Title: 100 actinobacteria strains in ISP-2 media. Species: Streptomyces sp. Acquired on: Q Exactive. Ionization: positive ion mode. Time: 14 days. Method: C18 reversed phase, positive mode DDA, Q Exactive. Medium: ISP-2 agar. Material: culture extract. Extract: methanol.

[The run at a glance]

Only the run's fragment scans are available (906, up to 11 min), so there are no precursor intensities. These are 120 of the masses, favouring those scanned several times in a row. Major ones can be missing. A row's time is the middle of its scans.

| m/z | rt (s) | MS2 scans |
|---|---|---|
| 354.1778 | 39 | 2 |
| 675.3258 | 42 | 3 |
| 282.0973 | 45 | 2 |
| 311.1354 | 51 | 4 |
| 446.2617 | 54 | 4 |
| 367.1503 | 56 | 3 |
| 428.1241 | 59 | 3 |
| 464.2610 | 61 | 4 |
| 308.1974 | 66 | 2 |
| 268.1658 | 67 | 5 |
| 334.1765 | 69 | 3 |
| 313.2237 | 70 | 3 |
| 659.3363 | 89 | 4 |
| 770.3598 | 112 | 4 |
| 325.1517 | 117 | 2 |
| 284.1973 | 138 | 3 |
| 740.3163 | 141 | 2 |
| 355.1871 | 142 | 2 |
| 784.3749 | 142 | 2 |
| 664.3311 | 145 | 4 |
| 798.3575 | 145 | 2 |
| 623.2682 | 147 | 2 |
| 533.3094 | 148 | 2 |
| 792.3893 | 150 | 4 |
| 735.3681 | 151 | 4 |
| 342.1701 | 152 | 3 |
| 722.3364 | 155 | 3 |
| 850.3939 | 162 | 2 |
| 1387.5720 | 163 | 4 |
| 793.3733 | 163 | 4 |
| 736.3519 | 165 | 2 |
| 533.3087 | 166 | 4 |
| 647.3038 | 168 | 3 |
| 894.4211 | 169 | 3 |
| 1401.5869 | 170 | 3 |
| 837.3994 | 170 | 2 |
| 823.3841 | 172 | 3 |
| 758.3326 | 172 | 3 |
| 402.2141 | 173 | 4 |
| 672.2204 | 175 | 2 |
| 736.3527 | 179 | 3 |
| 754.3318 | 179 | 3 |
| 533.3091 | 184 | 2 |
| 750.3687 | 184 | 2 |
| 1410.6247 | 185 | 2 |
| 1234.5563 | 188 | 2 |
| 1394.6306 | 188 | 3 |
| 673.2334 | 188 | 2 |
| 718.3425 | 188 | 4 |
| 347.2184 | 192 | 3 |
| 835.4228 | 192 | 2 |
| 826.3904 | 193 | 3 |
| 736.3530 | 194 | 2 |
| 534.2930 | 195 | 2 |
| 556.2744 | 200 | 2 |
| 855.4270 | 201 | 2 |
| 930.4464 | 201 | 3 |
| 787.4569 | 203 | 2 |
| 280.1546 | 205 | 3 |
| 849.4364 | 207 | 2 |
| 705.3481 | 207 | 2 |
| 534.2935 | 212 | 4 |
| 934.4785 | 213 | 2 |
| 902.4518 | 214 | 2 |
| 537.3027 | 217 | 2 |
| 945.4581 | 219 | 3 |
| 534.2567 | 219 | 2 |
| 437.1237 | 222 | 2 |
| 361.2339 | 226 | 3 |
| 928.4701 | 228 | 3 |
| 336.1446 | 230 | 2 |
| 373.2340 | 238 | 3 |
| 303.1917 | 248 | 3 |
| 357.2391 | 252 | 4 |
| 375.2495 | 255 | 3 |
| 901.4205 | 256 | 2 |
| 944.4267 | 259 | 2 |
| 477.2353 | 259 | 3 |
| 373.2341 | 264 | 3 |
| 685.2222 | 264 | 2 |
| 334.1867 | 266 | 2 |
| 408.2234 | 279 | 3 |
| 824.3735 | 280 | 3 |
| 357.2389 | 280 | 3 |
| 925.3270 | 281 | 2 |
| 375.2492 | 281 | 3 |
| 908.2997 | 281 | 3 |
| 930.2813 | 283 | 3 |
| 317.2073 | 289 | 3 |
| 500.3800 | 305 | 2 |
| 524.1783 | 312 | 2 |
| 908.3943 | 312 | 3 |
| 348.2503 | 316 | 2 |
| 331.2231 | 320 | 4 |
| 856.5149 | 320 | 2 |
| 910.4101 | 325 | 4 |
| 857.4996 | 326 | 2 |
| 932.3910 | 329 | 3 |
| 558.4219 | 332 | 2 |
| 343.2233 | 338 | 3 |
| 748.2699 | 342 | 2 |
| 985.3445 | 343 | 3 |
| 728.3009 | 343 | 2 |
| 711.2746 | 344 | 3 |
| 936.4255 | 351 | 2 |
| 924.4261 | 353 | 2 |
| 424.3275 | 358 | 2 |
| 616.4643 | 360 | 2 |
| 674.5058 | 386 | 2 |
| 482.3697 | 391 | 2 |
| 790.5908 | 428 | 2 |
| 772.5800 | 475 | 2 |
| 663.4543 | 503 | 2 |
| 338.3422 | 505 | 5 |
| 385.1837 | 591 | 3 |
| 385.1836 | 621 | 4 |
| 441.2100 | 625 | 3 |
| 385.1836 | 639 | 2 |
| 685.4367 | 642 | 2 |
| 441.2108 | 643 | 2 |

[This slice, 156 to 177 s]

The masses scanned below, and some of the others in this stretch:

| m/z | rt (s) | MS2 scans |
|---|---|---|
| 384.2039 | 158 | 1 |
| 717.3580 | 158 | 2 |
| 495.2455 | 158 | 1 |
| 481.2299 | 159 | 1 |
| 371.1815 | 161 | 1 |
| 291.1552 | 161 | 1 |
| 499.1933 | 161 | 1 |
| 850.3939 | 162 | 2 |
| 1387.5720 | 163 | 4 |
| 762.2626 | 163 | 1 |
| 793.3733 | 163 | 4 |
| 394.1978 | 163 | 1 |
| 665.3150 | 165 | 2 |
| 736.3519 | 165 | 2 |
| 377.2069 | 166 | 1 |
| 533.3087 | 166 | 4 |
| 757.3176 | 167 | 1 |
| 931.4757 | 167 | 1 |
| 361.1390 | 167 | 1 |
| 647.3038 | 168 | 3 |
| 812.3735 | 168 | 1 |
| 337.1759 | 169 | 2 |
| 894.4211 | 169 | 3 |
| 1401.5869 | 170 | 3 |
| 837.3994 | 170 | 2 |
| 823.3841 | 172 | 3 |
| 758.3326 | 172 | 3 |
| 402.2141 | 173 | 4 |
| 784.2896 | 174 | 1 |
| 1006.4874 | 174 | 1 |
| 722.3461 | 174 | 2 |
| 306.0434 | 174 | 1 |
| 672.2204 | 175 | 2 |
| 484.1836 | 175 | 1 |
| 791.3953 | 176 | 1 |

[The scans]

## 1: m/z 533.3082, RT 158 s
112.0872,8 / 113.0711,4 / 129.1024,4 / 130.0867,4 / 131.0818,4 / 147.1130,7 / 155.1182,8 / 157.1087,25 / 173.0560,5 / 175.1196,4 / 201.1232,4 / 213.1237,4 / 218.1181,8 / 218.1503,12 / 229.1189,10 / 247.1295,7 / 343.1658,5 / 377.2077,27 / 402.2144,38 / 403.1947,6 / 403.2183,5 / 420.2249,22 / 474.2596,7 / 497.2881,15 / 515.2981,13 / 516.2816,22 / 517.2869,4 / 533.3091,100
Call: Ion C26H41N6O6+, likely [M+H]+ of C26H40N6O6; structure open. Class: Carboxylic acids and derivatives.
Peak formulas, by exact mass: 533.3091 C26H41N6O6+ precursor; 516.2816 C26H38N5O6+ (loss of NH3); 515.2981 C26H39N6O5+ (loss of H2O); 497.2881 C26H37N6O4+ (loss of 2 H2O); 474.2596 C25H36N3O6+ (loss of CH5N3); 420.2249 C20H30N5O5+; 402.2144 C20H28N5O4+; 377.2077 C20H29N2O5+; 343.1658 C19H23N2O4+; 218.1503 C9H20N3O3+; 218.1181 C13H16NO2+; 213.1237 C10H17N2O3+; 201.1232 C9H17N2O3+; 175.1196 C6H15N4O2+; 173.0560 C6H9N2O4+; 157.1087 C6H13N4O+; 155.1182 C8H15N2O+; 147.1130 C6H15N2O2+; 131.0818 C5H11N2O2+; 130.0867 C6H12NO2+; 129.1024 C6H13N2O+; 113.0711 C5H9N2O+; 112.0872 C5H10N3+

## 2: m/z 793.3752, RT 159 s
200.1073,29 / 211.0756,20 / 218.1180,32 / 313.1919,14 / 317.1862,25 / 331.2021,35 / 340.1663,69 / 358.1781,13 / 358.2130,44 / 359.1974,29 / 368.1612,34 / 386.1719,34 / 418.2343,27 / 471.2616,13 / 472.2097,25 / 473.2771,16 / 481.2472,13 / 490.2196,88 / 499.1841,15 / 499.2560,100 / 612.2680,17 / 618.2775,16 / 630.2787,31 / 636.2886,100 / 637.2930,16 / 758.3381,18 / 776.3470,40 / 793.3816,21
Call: Best ion formula, uncertain: C35H53N8O13+. A better scan would help confirm this.
Peak formulas, by exact mass: 793.3816 C35H53N8O13+ precursor; 776.3470 C35H50N7O13+ (loss of NH3); 758.3381 C35H48N7O12+ (loss of H2O + NH3); 630.2787 C30H40N5O10+; 618.2775 C29H40N5O10+; 499.1841 C24H27N4O8+; 490.2196 C24H32N3O8+; 358.2130 C20H28N3O3+; 340.1663 C19H22N3O3+; 331.2021 C19H27N2O3+; 317.1862 C18H25N2O3+; 313.1919 C19H25N2O2+; 218.1180 C13H16NO2+; 211.0756 C14H11O2+; 200.1073 C13H14NO+

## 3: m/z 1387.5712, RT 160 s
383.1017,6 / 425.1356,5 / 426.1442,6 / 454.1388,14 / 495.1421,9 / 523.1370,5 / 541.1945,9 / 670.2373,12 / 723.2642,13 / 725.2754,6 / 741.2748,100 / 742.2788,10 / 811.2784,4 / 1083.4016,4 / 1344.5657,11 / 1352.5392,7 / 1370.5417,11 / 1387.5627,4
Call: Neutral losses: NH3 to 1370.5417, HNCO to 1344.5657.

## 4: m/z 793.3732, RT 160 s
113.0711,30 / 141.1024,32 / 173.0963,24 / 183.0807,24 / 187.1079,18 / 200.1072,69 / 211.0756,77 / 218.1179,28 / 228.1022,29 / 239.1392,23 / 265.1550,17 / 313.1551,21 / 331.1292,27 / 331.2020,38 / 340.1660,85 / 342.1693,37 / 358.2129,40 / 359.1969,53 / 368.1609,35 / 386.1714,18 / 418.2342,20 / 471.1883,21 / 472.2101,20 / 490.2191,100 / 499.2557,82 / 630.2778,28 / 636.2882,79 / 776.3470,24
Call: Best ion formula, uncertain: C35H53N8O13+. A better scan would help confirm this.
Peak formulas, by exact mass: 776.3470 C35H50N7O13+ (loss of NH3); 630.2778 C30H40N5O10+; 490.2191 C24H32N3O8+; 358.2129 C20H28N3O3+; 342.1693 C20H24NO4+; 340.1660 C19H22N3O3+; 331.2020 C19H27N2O3+; 313.1551 C18H21N2O3+; 265.1550 C14H21N2O3+; 239.1392 C12H19N2O3+; 228.1022 C14H14NO2+; 218.1179 C13H16NO2+; 211.0756 C14H11O2+; 200.1072 C13H14NO+; 187.1079 C8H15N2O3+; 183.0807 C13H11O+; 173.0963 C12H13O+; 141.1024 C7H13N2O+; 113.0711 C5H9N2O+

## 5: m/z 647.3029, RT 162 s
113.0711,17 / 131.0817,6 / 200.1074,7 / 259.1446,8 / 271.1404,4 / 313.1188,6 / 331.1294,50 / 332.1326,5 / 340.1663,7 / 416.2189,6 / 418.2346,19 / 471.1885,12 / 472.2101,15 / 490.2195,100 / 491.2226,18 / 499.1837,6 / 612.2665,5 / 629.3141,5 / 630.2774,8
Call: Tentative formulas, best first: C29H47N2O14+, score 0.28. Fragments with one fitting formula: 131.0817 C5H11N2O2+, 113.0711 C5H9N2O+.

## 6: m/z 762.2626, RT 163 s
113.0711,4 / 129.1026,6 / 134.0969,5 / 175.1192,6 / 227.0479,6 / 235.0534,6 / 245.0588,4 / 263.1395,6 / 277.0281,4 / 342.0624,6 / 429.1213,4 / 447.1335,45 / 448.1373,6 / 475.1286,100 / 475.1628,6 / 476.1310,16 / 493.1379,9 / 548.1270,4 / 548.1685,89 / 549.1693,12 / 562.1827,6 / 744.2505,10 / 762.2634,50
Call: Fragments with one fitting formula: 134.0969 C9H12N+, 129.1026 C6H13N2O+.

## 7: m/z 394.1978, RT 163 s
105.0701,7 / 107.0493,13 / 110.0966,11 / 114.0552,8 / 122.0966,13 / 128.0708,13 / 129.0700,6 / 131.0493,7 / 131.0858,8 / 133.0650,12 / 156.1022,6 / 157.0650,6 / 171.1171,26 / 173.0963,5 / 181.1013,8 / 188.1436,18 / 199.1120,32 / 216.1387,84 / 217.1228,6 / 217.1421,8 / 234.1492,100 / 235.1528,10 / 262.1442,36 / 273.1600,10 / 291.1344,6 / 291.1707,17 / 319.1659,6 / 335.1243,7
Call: Ion C19H28N3O6+, likely [M+H]+ of C19H27N3O6; structure open.
Peak formulas, by exact mass: 335.1243 C16H19N2O6+ (loss of C3H9N); 319.1659 C17H23N2O4+ (loss of C2H5NO2); 291.1707 C16H23N2O3+; 291.1344 C15H19N2O4+; 273.1600 C16H21N2O2+; 262.1442 C15H20NO3+; 234.1492 C14H20NO2+; 217.1228 C14H17O2+; 216.1387 C14H18NO+; 199.1120 C14H15O+; 188.1436 C13H18N+; 181.1013 C14H13+; 173.0963 C12H13O+; 171.1171 C13H15+; 157.0650 C11H9O+; 156.1022 C8H14NO2+; 133.0650 C9H9O+; 131.0858 C10H11+; 131.0493 C9H7O+; 129.0700 C10H9+; 128.0708 C6H10NO2+; 122.0966 C8H12N+; 114.0552 C5H8NO2+; 110.0966 C7H12N+; 107.0493 C7H7O+; 105.0701 C8H9+

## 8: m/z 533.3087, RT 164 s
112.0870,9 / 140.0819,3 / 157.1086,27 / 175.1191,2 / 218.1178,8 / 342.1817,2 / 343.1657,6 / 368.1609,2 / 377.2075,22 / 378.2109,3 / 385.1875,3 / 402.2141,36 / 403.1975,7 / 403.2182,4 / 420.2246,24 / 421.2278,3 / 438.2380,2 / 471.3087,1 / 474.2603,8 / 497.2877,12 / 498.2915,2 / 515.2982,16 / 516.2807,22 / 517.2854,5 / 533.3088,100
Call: Ion C26H41N6O6+, likely [M+H]+ of C26H40N6O6; structure open. Class: Carboxylic acids and derivatives.
Peak formulas, by exact mass: 533.3088 C26H41N6O6+ precursor; 516.2807 C26H38N5O6+ (loss of NH3); 515.2982 C26H39N6O5+ (loss of H2O); 497.2877 C26H37N6O4+ (loss of 2 H2O); 474.2603 C25H36N3O6+ (loss of CH5N3); 471.3087 C25H39N6O3+ (loss of CH2O3); 438.2380 C25H32N3O4+; 420.2246 C20H30N5O5+; 403.1975 C20H27N4O5+; 402.2141 C20H28N5O4+; 385.1875 C20H25N4O4+; 377.2075 C20H29N2O5+; 343.1657 C19H23N2O4+; 342.1817 C19H24N3O3+; 218.1178 C13H16NO2+; 175.1191 C6H15N4O2+; 157.1086 C6H13N4O+; 140.0819 C6H10N3O+; 112.0870 C5H10N3+

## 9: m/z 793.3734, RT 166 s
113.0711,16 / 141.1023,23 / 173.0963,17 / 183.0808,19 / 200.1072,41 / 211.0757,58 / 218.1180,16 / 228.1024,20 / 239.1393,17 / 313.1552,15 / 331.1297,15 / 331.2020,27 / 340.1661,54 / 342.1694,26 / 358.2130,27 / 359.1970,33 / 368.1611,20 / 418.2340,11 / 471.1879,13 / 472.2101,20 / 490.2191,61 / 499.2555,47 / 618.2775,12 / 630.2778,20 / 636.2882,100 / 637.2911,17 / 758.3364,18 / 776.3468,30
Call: Best ion formula, uncertain: C35H53N8O13+. A better scan would help confirm this.
Peak formulas, by exact mass: 776.3468 C35H50N7O13+ (loss of NH3); 758.3364 C35H48N7O12+ (loss of H2O + NH3); 630.2778 C30H40N5O10+; 618.2775 C29H40N5O10+; 490.2191 C24H32N3O8+; 358.2130 C20H28N3O3+; 340.1661 C19H22N3O3+; 331.2020 C19H27N2O3+; 313.1552 C18H21N2O3+; 239.1393 C12H19N2O3+; 228.1024 C14H14NO2+; 218.1180 C13H16NO2+; 211.0757 C14H11O2+; 200.1072 C13H14NO+; 183.0808 C13H11O+; 173.0963 C12H13O+; 141.1023 C7H13N2O+; 113.0711 C5H9N2O+

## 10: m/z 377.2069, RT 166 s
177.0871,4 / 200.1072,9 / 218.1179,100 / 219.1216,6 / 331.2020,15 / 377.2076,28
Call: Ion C20H29N2O5+, likely [M+H]+ of C20H28N2O5; structure open. Class: Carboxylic acids and derivatives.
Peak formulas, by exact mass: 377.2076 C20H29N2O5+ precursor; 331.2020 C19H27N2O3+ (loss of CH2O2); 218.1179 C13H16NO2+; 200.1072 C13H14NO+; 177.0871 C6H13N2O4+

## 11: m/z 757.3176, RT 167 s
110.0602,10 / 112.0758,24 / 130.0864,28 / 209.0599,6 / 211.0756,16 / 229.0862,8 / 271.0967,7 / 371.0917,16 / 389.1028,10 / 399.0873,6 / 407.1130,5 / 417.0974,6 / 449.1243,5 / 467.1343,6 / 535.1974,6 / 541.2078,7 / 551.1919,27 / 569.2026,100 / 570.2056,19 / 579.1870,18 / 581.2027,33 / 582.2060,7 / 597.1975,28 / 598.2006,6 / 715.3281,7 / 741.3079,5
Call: Tentative formulas, best first: C38H49N2O14+, score 0.09. Fragments with one fitting formula: 130.0864 C6H12NO2+, 112.0758 C6H10NO+, 110.0602 C6H8NO+.

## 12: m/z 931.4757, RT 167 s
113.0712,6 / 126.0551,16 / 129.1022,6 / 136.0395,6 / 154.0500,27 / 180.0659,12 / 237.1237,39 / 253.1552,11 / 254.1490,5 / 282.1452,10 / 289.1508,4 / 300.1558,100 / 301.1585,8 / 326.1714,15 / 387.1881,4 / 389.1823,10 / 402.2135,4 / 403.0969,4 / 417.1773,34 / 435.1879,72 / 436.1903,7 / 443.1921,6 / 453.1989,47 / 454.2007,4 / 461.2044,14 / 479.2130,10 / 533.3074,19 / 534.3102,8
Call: Fragments with one fitting formula: 154.0500 C7H8NO3+, 126.0551 C6H8NO2+, 113.0712 C5H9N2O+.

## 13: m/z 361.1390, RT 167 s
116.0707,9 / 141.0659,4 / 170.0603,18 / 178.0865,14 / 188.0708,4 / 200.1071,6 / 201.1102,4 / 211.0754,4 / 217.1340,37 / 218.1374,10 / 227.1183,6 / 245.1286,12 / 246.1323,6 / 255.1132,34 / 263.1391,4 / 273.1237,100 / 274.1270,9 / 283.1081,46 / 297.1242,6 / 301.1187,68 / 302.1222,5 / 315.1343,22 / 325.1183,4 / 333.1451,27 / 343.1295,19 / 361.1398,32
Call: Ion C18H21N2O6+, likely [M+H]+ of C18H20N2O6; structure open.
Peak formulas, by exact mass: 361.1398 C18H21N2O6+ precursor; 343.1295 C18H19N2O5+ (loss of H2O); 333.1451 C17H21N2O5+ (loss of CO); 325.1183 C18H17N2O4+ (loss of 2 H2O); 315.1343 C17H19N2O4+ (loss of CH2O2); 301.1187 C16H17N2O4+ (loss of C2H4O2); 297.1242 C17H17N2O3+ (loss of CH2O2 + H2O); 283.1081 C16H15N2O3+ (loss of C2H6O3); 273.1237 C15H17N2O3+ (loss of C3H4O3); 263.1391 C14H19N2O3+ (loss of C4H2O3); 255.1132 C15H15N2O2+; 245.1286 C14H17N2O2+; 227.1183 C14H15N2O+; 217.1340 C13H17N2O+; 211.0754 C14H11O2+; 200.1071 C13H14NO+; 188.0708 C11H10NO2+; 178.0865 C10H12NO2+; 170.0603 C11H8NO+; 141.0659 C6H9N2O2+; 116.0707 C5H10NO2+

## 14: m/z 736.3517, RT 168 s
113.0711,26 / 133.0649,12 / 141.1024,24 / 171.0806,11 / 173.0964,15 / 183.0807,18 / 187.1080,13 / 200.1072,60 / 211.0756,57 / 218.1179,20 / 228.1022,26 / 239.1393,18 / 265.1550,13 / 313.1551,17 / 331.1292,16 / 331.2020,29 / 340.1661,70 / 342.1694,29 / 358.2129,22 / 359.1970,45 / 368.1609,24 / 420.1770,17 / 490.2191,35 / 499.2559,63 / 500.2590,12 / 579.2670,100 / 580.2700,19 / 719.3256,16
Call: Best ion formula, uncertain: C33H50N7O12+. Another ion of the same compound would help confirm this.
Peak formulas, by exact mass: 719.3256 C33H47N6O12+ (loss of NH3); 490.2191 C24H32N3O8+; 420.1770 C20H26N3O7+; 358.2129 C20H28N3O3+; 340.1661 C19H22N3O3+; 331.2020 C19H27N2O3+; 313.1551 C18H21N2O3+; 265.1550 C14H21N2O3+; 239.1393 C12H19N2O3+; 228.1022 C14H14NO2+; 218.1179 C13H16NO2+; 211.0756 C14H11O2+; 200.1072 C13H14NO+; 187.1080 C8H15N2O3+; 183.0807 C13H11O+; 173.0964 C12H13O+; 171.0806 C12H11O+; 141.1024 C7H13N2O+; 133.0649 C9H9O+; 113.0711 C5H9N2O+

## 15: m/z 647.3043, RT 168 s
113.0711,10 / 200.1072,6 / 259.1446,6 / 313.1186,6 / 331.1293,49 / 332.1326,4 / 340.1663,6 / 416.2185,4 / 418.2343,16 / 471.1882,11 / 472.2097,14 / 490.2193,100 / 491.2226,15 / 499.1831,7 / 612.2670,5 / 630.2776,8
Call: Tentative formulas, best first: C30H43N6O10+, score 0.19. Fragments with one fitting formula: 113.0711 C5H9N2O+.

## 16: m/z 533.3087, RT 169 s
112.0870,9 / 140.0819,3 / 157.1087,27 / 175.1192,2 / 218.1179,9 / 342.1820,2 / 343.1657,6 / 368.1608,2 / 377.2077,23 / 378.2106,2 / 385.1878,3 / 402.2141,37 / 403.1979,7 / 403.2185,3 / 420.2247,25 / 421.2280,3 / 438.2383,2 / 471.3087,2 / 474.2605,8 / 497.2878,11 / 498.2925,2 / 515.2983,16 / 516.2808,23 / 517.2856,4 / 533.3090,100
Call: Ion C26H41N6O6+, likely [M+H]+ of C26H40N6O6; structure open. Class: Carboxylic acids and derivatives.
Peak formulas, by exact mass: 533.3090 C26H41N6O6+ precursor; 516.2808 C26H38N5O6+ (loss of NH3); 515.2983 C26H39N6O5+ (loss of H2O); 497.2878 C26H37N6O4+ (loss of 2 H2O); 474.2605 C25H36N3O6+ (loss of CH5N3); 471.3087 C25H39N6O3+ (loss of CH2O3); 438.2383 C25H32N3O4+; 420.2247 C20H30N5O5+; 403.1979 C20H27N4O5+; 402.2141 C20H28N5O4+; 385.1878 C20H25N4O4+; 377.2077 C20H29N2O5+; 343.1657 C19H23N2O4+; 342.1820 C19H24N3O3+; 218.1179 C13H16NO2+; 175.1192 C6H15N4O2+; 157.1087 C6H13N4O+; 140.0819 C6H10N3O+; 112.0870 C5H10N3+

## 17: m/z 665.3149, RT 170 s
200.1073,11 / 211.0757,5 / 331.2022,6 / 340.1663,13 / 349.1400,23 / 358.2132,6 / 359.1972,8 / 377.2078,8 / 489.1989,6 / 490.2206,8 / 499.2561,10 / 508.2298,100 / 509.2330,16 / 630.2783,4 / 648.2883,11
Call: Tentative formulas, best first: C33H46N4NaO9+, score 0.09. Neutral losses: NH3 to 648.2883.

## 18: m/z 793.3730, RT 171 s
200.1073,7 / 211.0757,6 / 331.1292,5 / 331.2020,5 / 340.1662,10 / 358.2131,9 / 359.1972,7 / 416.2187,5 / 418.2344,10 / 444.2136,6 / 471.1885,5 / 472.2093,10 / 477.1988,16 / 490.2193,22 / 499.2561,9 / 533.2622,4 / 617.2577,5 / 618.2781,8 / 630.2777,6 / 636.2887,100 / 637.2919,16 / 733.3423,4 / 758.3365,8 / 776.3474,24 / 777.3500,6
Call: Best ion formula, uncertain: C35H53N8O13+. A better scan would help confirm this.
Peak formulas, by exact mass: 776.3474 C35H50N7O13+ (loss of NH3); 758.3365 C35H48N7O12+ (loss of H2O + NH3); 733.3423 C34H49N6O12+ (loss of CH4N2O); 630.2777 C30H40N5O10+; 490.2193 C24H32N3O8+; 444.2136 C23H30N3O6+; 358.2131 C20H28N3O3+; 340.1662 C19H22N3O3+; 331.2020 C19H27N2O3+; 211.0757 C14H11O2+; 200.1073 C13H14NO+

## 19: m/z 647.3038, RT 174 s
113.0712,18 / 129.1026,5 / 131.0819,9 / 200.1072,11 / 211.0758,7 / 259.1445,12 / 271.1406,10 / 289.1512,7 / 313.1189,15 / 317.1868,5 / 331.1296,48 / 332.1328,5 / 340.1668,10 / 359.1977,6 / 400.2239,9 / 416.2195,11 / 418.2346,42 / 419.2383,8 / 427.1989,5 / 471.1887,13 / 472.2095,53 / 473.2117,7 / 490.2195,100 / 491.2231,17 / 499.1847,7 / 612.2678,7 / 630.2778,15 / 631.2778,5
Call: Tentative formulas, best first: C30H43N6O10+, score 0.23. Neutral losses: NH3 to 630.2778. Fragments with one fitting formula: 113.0712 C5H9N2O+.

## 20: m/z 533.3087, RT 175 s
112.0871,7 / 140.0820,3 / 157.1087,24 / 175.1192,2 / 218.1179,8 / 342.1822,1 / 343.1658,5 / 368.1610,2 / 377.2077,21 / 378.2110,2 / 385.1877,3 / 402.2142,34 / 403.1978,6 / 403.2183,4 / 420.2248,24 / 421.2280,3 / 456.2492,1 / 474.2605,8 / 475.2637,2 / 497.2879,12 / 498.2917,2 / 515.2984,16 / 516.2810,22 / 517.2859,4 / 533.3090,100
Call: Ion C26H41N6O6+, likely [M+H]+ of C26H40N6O6; structure open.
Peak formulas, by exact mass: 533.3090 C26H41N6O6+ precursor; 516.2810 C26H38N5O6+ (loss of NH3); 515.2984 C26H39N6O5+ (loss of H2O); 497.2879 C26H37N6O4+ (loss of 2 H2O); 474.2605 C25H36N3O6+ (loss of CH5N3); 456.2492 C25H34N3O5+ (loss of CH7N3O); 420.2248 C20H30N5O5+; 403.1978 C20H27N4O5+; 402.2142 C20H28N5O4+; 385.1877 C20H25N4O4+; 377.2077 C20H29N2O5+; 343.1658 C19H23N2O4+; 342.1822 C19H24N3O3+; 218.1179 C13H16NO2+; 175.1192 C6H15N4O2+; 157.1087 C6H13N4O+; 140.0820 C6H10N3O+; 112.0871 C5H10N3+

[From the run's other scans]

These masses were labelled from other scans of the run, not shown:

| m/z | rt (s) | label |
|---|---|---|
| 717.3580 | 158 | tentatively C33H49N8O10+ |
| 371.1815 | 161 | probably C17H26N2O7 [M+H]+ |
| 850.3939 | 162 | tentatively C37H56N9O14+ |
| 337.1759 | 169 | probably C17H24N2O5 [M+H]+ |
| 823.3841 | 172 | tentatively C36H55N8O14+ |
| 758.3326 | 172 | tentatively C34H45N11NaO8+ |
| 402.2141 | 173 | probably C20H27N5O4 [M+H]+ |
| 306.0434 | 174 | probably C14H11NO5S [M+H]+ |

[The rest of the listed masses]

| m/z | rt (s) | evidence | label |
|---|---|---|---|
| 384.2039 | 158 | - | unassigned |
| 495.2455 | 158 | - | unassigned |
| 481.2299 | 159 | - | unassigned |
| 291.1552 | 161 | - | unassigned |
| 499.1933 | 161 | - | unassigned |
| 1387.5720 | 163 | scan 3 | unassigned |
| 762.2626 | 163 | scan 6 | unassigned |
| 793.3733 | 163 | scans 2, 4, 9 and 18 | tentatively C35H53N8O13+ |
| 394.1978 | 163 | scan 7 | probably C19H27N3O6 [M+H]+ |
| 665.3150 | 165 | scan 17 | unassigned |
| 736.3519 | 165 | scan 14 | tentatively C33H50N7O12+ |
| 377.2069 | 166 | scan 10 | probably C20H28N2O5 [M+H]+ |
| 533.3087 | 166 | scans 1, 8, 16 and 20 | probably C26H40N6O6 [M+H]+ |
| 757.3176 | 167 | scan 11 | unassigned |
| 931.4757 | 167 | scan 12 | unassigned |
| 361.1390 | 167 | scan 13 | probably C18H20N2O6 [M+H]+ |
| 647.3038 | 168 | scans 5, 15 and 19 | unassigned |
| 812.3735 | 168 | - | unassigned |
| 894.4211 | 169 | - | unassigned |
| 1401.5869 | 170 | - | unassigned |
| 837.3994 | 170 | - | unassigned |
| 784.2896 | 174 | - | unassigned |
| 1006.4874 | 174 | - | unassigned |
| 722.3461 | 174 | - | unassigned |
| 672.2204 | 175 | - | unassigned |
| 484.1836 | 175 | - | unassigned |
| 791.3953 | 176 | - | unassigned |